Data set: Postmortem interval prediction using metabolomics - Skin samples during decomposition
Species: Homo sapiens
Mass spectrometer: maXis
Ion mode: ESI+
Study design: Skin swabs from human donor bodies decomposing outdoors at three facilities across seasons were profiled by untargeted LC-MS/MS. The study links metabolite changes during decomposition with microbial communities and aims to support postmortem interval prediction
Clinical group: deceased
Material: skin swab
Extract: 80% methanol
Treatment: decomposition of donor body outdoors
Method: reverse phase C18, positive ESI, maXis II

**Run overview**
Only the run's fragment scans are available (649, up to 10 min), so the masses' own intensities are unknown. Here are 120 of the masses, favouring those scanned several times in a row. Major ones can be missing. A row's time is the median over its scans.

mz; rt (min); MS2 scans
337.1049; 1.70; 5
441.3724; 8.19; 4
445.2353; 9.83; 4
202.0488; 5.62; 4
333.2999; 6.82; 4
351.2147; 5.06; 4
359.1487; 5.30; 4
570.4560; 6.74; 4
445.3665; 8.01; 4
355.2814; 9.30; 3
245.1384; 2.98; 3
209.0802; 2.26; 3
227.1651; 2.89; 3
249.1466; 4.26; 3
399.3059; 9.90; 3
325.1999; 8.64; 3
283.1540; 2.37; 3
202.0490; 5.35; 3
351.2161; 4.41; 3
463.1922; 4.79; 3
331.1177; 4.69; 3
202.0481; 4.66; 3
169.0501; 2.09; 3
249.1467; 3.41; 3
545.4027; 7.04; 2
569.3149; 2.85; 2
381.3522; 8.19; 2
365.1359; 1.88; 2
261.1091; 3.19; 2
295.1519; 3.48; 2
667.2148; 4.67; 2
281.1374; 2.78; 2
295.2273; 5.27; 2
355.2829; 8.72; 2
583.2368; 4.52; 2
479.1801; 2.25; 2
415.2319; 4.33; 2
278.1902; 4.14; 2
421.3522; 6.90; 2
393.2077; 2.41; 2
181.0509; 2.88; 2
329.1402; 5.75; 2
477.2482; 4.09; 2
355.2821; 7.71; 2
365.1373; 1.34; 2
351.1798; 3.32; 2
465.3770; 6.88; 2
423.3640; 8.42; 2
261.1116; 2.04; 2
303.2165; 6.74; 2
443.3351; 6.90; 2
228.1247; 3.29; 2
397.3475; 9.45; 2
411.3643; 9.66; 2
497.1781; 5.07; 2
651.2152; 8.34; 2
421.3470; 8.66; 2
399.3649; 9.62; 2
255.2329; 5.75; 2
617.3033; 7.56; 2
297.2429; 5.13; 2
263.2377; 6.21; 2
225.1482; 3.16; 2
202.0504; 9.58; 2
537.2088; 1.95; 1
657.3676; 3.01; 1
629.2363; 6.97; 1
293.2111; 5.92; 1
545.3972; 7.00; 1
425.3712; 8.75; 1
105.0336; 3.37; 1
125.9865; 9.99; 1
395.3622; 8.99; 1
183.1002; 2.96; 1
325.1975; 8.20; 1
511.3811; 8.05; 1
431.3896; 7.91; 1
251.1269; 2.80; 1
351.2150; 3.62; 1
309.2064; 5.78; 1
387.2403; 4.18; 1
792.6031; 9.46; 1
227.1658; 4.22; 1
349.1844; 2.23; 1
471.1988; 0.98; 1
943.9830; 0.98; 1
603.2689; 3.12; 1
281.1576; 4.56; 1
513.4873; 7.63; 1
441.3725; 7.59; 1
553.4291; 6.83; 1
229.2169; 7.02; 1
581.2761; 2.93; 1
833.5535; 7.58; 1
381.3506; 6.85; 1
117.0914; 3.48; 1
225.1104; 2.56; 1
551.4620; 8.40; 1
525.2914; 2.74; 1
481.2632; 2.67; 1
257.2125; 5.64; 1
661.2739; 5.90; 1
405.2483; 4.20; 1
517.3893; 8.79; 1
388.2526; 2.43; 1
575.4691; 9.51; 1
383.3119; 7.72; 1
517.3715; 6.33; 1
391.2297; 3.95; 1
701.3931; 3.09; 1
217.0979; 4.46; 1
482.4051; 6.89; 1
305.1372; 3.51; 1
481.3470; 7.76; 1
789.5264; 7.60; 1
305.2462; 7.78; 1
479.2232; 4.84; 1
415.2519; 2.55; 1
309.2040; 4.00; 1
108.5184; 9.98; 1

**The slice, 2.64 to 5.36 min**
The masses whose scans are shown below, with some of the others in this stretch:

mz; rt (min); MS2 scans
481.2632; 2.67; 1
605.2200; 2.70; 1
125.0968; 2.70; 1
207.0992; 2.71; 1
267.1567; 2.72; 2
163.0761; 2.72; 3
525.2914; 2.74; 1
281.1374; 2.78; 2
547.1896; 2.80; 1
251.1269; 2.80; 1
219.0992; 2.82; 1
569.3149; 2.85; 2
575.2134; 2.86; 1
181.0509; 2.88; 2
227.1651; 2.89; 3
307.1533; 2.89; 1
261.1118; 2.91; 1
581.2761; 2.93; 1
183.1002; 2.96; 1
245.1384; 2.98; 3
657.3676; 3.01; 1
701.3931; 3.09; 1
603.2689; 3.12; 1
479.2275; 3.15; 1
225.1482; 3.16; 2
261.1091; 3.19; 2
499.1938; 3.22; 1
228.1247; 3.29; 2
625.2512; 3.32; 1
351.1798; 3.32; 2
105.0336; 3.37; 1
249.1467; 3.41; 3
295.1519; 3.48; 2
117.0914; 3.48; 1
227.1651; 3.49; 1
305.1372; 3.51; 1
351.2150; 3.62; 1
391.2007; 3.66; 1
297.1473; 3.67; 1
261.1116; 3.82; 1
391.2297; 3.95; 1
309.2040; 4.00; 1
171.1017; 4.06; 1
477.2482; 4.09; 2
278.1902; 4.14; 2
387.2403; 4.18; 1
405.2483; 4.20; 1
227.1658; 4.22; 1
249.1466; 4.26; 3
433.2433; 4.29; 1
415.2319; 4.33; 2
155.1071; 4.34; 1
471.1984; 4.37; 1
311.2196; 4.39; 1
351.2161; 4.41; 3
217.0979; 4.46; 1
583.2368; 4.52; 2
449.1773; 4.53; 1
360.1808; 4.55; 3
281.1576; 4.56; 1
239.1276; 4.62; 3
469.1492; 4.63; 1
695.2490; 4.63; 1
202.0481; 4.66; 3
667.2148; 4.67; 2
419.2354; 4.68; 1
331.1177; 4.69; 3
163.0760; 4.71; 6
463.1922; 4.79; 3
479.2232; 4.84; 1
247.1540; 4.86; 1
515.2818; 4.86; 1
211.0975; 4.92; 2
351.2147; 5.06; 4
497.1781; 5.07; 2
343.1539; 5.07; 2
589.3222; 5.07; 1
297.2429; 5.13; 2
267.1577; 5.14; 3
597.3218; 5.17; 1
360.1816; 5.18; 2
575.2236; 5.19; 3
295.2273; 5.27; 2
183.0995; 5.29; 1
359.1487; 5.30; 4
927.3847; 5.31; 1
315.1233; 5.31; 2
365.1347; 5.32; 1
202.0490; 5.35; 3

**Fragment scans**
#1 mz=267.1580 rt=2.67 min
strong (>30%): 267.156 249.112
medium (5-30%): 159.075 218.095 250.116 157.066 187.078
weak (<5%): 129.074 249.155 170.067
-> Ion formula probably C15H23O4+. A better scan would help confirm this.

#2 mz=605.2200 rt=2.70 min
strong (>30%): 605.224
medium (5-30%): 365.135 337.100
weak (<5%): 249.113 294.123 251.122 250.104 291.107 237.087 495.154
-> Tentatively Lyoniresinol 9'-glucoside, COc1cc(C2c3c(cc(OC)c(O)c3OC)CC(CO)C2COC2OC(CO)C(O)C(O)C2O)cc(OC)c1O or a related isomer (C28H38O13, [M+Na]+). A better scan would help confirm this. Confidence 0.52.
Annotated peaks: m/z 605.224 C28H38NaO13+ precursor | m/z 495.154 C23H27O12+ | m/z 365.135 C20H22NaO5+ | m/z 337.100 C9H21O13+ | m/z 249.113 C14H17O4+ | m/z 237.087 C14H14NaO2+

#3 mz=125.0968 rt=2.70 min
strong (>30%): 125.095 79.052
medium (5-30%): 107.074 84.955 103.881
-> Composition C8H13O+; not identified further. A better scan would help confirm this.

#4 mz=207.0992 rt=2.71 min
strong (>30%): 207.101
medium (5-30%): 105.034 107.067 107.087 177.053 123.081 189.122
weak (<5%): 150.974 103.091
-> Ion formula probably C10H16NaO3+. A better scan would help confirm this. Confidence 0.77.
Annotated peaks: m/z 207.101 C10H16NaO3+ precursor | m/z 177.053 C8H10NaO3+ | m/z 123.081 C8H11O+ | m/z 107.087 C8H11+ | m/z 105.034 C7H5O+

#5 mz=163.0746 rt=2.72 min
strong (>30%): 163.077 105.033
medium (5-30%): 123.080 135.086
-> C10H11O2+; most likely C10H10O2 as [M+H]+. No structure assigned. Confidence 0.86.
Ranked candidates for C10H10O2 [M+H]+: Allyl benzoate, C=CCOC(=O)c1ccccc1 (0.35) | Benzoylacetone, CC(=O)CC(=O)c1ccccc1 (0.10) | 1-(7-methoxycyclohepta-1,3,4,6-tetraen-1-yl)ethanone, COC1=CC=C=CC=C1C(C)=O (0.06) | other (0.49)
Annotated peaks: m/z 163.077 C10H11O2+ precursor | m/z 105.033 C7H5O+

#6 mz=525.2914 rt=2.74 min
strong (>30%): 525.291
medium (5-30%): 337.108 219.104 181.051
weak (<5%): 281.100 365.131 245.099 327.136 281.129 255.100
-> Tentatively undecaethylene glycol, OCCOCCOCCOCCOCCOCCOCCOCCOCCOCCOCCO (C22H46O12, [M+Na]+). This ion alone may not settle the call. Confidence 0.53.
Annotated peaks: m/z 525.291 C22H46NaO12+ precursor | m/z 337.108 C11H22NaO10+ | m/z 181.051 C9H9O4+

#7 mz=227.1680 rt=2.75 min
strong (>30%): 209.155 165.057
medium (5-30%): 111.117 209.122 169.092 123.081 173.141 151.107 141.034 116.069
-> Small ions: 151.107 C5H15N2O3+. No confident formula. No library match.

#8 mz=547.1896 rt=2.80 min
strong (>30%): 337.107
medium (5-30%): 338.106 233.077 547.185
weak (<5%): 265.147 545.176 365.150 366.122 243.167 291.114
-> Candidate ion formulas, none certain: C26H31N2O11+, score 0.49. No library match.

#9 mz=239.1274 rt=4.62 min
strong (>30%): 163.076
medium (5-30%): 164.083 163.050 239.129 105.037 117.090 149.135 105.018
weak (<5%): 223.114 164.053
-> C13H19O4+; most likely C13H18O4 as [M+H]+. No structure assigned. A better scan would help confirm this. Confidence 0.88.
Ranked candidates for C13H18O4 [M+H]+: 1-(2-hydroxypropoxy)propan-2-yl benzoate, CC(O)COCC(C)OC(=O)c1ccccc1 (0.30) | 1-(1-hydroxypropan-2-yloxy)propan-2-yl benzoate, CC(CO)OCC(C)OC(=O)c1ccccc1 (0.07) | other (0.63)
Annotated peaks: m/z 239.129 C13H19O4+ precursor | m/z 163.076 C10H11O2+ | m/z 117.090 C6H13O2+ | m/z 105.018 C3H5O4+

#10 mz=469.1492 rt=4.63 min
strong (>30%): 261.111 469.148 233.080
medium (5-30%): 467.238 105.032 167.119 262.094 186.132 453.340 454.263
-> C23H26NaO9+; most likely C23H26O9 as [M+Na]+. No structure assigned. This ion alone may not settle the call. Confidence 0.71.
Annotated peaks: m/z 469.148 C23H26NaO9+ precursor | m/z 105.032 C5H6NaO+

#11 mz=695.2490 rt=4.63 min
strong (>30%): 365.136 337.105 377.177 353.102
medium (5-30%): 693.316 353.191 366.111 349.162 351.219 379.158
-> Candidate ion formulas, none certain: C28H43N2O18+, score 0.20. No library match.

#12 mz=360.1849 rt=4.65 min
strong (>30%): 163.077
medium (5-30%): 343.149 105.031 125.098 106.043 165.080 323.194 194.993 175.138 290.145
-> Ion formula probably C13H30NO10+. The call may need more than this one scan. Confidence 0.58.
Annotated peaks: m/z 163.077 C10H11O2+ | m/z 125.098 C8H13O+

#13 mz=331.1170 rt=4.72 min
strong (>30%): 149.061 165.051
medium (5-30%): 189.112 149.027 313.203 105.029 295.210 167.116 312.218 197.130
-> Composition C18H19O6+; not identified further. A better scan would help confirm this.

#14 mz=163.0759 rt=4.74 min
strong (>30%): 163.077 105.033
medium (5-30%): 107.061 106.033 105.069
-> C10H11O2+; most likely C10H10O2 as [M+H]+. No structure assigned. Confidence 0.79.
Ranked candidates for C10H10O2 [M+H]+: [6-(2-methoxyethenyl)cyclohexa-2,4-dien-1-ylidene]methanone, COC=CC1C=CC=CC1=C=O (0.37) | Benzoylacetone, CC(=O)CC(=O)c1ccccc1 (0.13) | 1-(7-methoxycyclohepta-1,3,4,6-tetraen-1-yl)ethanone, COC1=CC=C=CC=C1C(C)=O (0.05) | other (0.45)
Annotated peaks: m/z 163.077 C10H11O2+ precursor | m/z 105.069 C8H9+ | m/z 105.033 C7H5O+

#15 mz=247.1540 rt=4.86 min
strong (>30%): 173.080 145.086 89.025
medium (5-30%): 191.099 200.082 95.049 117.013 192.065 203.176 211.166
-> C12H23O5+; most likely C12H22O5 as [M+H]+. No structure assigned. A better scan would help confirm this. Confidence 0.92.
Ranked candidates for C12H22O5 [M+H]+: dibutyl (s)-malate, CCCCOC(=O)CC(O)C(=O)OCCCC (0.17) | butyl 2-(2-butoxy-2-oxoethoxy)acetate, CCCCOC(=O)COCC(=O)OCCCC (0.05) | other (0.78)
Annotated peaks: m/z 173.080 C8H13O4+ | m/z 145.086 C7H13O3+ | m/z 95.049 C6H7O+ | m/z 89.025 C3H5O3+

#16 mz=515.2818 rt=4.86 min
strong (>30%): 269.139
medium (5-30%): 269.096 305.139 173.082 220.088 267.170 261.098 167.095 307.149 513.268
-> Elutes with scan 15, and together they fit one molecule, C12H22O5, as [M+H]+ there and [2M+Na]+ here. Tentatively dibutyl (s)-malate, CCCCOC(=O)CC(O)C(=O)OCCCC (C12H22O5, [2M+Na]+). This ion alone may not settle the call. Confidence 0.69.
Annotated peaks: m/z 307.149 C15H24NaO5+ | m/z 261.098 C11H17O7+ | m/z 173.082 C8H13O4+

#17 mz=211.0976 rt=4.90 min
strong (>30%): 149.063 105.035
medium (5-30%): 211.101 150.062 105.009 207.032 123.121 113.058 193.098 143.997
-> Composition C11H15O4+; not identified further. A better scan would help confirm this. Some main peaks are unassigned, so the spectrum may be mixed.

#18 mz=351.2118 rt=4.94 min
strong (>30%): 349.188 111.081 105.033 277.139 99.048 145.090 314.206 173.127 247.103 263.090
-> Ion formula probably C20H31O5+. A better scan would help confirm this.

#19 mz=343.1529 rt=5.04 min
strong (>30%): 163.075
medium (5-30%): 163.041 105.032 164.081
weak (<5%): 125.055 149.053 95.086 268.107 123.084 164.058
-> Tentatively Di(propylene glycol) dibenzoate, CC(COCC(C)OC(=O)c1ccccc1)OC(=O)c1ccccc1 (C20H22O5, [M+H]+). A better scan would help confirm this. Confidence 0.59.
Ranked candidates for C20H22O5 [M+H]+: Di(propylene glycol) dibenzoate, CC(COCC(C)OC(=O)c1ccccc1)OC(=O)c1ccccc1 (0.59) | 2-(2-benzoyloxypropoxy)propyl benzoate, CC(COC(=O)c1ccccc1)OCC(C)OC(=O)c1ccccc1 (0.07) | 3-(3-benzoyloxypropoxy)propyl benzoate, O=C(OCCCOCCCOC(=O)c1ccccc1)c1ccccc1 (0.07) | other (0.27)
Annotated peaks: m/z 163.075 C10H11O2+ | m/z 163.041 C9H7O3+

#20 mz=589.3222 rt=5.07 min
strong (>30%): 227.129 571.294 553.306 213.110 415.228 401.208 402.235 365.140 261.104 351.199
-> Composition C29H49O12+; not identified further. A better scan would help confirm this. Some main peaks are unassigned, so the spectrum may be mixed.

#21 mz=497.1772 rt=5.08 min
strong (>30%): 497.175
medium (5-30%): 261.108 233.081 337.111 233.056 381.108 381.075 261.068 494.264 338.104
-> C25H30NaO9+; most likely C25H30O9 as [M+Na]+. No structure assigned. Confidence 0.86. Class: Benzene and substituted derivatives. A better scan would help confirm this.
Annotated peaks: m/z 497.175 C25H30NaO9+ precursor | m/z 261.108 C13H18NaO4+ | m/z 233.081 C13H13O4+ | m/z 233.056 C14H10NaO2+

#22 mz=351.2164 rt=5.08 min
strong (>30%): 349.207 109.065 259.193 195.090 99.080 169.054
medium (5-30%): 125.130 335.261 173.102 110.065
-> Ion formula probably C20H31O5+. A better scan would help confirm this.

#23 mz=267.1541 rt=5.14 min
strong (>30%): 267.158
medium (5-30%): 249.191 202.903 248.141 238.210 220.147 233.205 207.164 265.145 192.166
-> Ion formula probably C13H24NaO4+. This ion alone may not settle the call.

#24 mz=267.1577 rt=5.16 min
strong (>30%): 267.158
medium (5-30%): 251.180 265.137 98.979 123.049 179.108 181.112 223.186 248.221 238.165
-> Ion formula probably C15H23O4+. A better scan would help confirm this.

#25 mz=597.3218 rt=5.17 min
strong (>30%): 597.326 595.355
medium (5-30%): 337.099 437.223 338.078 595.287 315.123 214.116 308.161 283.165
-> Ion formula probably C29H50NaO11+. This ion alone may not settle the call.

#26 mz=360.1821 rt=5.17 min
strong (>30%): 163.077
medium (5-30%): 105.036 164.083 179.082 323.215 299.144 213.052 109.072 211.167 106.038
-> Ion formula probably C20H26NO5+. A better scan would help confirm this. Confidence 0.84.
Annotated peaks: m/z 163.077 C10H11O2+

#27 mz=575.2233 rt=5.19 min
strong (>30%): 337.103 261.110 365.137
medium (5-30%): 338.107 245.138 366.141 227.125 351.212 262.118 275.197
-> C31H36NaO9+; most likely C31H36O9 as [M+Na]+. No structure assigned. Confidence 0.74.
Annotated peaks: m/z 337.103 C18H18NaO5+ | m/z 275.197 C16H28NaO2+

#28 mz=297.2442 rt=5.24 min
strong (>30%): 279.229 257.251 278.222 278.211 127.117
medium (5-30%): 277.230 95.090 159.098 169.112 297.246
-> Composition C18H33O3+; not identified further. A better scan would help confirm this. Some main peaks are unassigned, so the spectrum may be mixed.

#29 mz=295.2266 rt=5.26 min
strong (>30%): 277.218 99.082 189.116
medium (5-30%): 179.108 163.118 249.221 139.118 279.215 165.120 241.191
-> Composition C18H31O3+; not identified further.

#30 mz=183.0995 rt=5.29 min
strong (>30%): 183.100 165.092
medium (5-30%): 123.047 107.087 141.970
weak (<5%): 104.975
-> Ion formula probably C10H15O3+. Confidence 0.51.
Ranked candidates for C10H14O3 [M+H]+: 4-[(1S)-1-hydroxybutyl]benzene-1,2-diol, CCCC(O)c1ccc(O)c(O)c1 (0.10) | other (0.90)
Annotated peaks: m/z 183.100 C10H15O3+ precursor | m/z 165.092 C10H13O2+ | m/z 107.087 C8H11+

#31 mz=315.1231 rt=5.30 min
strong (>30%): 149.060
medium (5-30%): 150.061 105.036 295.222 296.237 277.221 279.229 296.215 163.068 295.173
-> Tentatively Diethylene glycol dibenzoate, O=C(OCCOCCOC(=O)c1ccccc1)c1ccccc1 or a related isomer (C18H18O5, [M+H]+). Confidence 0.58.
Ranked candidates for C18H18O5 [M+H]+: Diethylene glycol dibenzoate, O=C(OCCOCCOC(=O)c1ccccc1)c1ccccc1 (0.43) | other (0.57)
Annotated peaks: m/z 149.060 C9H9O2+

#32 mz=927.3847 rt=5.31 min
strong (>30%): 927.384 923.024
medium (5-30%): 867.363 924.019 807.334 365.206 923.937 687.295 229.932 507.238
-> Precursor loses C2H4O2 to 867.363. No confident formula. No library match.

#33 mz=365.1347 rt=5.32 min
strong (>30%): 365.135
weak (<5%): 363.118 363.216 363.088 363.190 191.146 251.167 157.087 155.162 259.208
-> Composition C20H22NaO5+; not identified further. This ion alone may not settle the call.

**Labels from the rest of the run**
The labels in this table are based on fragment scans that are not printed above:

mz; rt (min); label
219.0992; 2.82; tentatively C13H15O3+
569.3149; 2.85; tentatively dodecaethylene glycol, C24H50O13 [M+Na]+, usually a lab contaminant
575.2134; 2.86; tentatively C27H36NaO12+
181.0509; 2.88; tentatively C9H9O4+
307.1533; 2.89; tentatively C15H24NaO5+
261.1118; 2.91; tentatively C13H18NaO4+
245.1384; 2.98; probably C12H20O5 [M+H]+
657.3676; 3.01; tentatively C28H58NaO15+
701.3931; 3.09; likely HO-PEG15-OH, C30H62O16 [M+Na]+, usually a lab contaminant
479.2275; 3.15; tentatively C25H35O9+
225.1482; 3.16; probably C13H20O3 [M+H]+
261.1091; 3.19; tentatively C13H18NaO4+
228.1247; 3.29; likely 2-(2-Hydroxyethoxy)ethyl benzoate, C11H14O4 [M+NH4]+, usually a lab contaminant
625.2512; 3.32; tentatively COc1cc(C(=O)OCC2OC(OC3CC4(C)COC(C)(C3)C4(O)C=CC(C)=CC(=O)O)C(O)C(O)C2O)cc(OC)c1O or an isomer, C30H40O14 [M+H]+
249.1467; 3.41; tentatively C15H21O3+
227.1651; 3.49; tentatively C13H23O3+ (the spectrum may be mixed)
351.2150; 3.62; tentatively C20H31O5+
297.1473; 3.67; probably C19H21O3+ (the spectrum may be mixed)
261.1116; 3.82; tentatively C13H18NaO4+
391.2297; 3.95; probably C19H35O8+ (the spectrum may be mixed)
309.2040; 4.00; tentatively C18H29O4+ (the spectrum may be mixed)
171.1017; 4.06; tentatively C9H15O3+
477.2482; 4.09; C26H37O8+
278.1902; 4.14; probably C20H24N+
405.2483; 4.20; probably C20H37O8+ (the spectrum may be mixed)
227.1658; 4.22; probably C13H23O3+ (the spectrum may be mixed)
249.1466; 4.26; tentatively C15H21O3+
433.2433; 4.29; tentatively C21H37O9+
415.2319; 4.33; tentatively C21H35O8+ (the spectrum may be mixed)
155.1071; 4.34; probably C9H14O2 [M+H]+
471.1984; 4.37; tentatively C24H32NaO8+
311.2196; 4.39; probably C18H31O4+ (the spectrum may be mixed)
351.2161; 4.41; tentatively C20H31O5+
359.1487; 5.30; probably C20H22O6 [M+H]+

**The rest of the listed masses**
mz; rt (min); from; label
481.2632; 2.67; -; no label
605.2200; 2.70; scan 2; tentatively Lyoniresinol 9'-glucoside or an isomer, C28H38O13 [M+Na]+
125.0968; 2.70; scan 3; probably C8H13O+
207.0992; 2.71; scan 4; tentatively C10H16NaO3+
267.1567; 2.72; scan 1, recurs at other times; tentatively C15H23O4+ (perhaps background, or a peak's tail)
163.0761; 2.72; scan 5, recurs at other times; probably C10H10O2 [M+H]+ (perhaps background, or a peak's tail)
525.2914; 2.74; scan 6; tentatively undecaethylene glycol, C22H46O12 [M+Na]+, usually a lab contaminant
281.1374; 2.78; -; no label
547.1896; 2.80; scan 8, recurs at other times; no label (perhaps background, or a peak's tail)
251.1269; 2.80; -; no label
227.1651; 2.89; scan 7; no label
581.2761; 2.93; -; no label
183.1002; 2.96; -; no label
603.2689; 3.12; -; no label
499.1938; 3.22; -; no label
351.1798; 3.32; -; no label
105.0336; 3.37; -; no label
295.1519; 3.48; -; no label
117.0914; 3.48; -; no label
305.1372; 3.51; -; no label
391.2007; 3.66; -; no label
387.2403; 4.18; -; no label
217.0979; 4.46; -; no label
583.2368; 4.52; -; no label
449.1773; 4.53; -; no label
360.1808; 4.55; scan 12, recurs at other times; tentatively C13H30NO10+ (perhaps background, or a peak's tail)
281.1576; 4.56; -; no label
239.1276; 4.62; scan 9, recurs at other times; probably C13H18O4 [M+H]+ (perhaps background, or a peak's tail)
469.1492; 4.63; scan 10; probably C23H26O9 [M+Na]+
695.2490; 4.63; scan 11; no label
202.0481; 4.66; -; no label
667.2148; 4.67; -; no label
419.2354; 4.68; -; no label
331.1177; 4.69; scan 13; probably C18H19O6+
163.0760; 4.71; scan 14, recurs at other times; probably C10H10O2 [M+H]+ (perhaps background, or a peak's tail)
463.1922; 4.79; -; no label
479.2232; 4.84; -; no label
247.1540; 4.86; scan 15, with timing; probably [M+H]+ of the molecule that gives 515.2818 (tentatively dibutyl (s)-malate), usually a lab contaminant
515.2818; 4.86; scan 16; tentatively dibutyl (s)-malate, C12H22O5 [2M+Na]+, usually a lab contaminant
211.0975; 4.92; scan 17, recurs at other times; probably C11H15O4+ (the spectrum may be mixed) (perhaps background, or a peak's tail)
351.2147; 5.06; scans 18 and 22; tentatively C20H31O5+
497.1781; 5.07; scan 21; probably C25H30O9 [M+Na]+
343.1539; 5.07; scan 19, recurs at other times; tentatively Di(propylene glycol) dibenzoate, C20H22O5 [M+H]+, usually a lab contaminant (perhaps background, or a peak's tail)
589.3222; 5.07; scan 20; probably C29H49O12+ (the spectrum may be mixed)
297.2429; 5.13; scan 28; probably C18H33O3+ (the spectrum may be mixed)
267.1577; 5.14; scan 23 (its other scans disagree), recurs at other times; tentatively C13H24NaO4+ (perhaps background, or a peak's tail)
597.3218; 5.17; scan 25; tentatively C29H50NaO11+
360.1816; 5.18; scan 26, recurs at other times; tentatively C20H26NO5+ (perhaps background, or a peak's tail)
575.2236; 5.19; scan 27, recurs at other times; probably C31H36O9 [M+Na]+ (perhaps background, or a peak's tail)
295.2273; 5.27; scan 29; probably C18H31O3+
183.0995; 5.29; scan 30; tentatively C10H15O3+
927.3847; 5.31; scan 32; no label
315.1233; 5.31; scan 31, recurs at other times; tentatively Diethylene glycol dibenzoate or an isomer, C18H18O5 [M+H]+, usually a lab contaminant (perhaps background, or a peak's tail)
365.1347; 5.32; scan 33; probably C20H22NaO5+
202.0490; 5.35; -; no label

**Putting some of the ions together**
- At 4.86 min, 2 masses probably come from one molecule, tentatively dibutyl (s)-malate (C12H22O5), usually a lab contaminant: 515.2818 [2M+Na]+ and 247.1540 [M+H]+.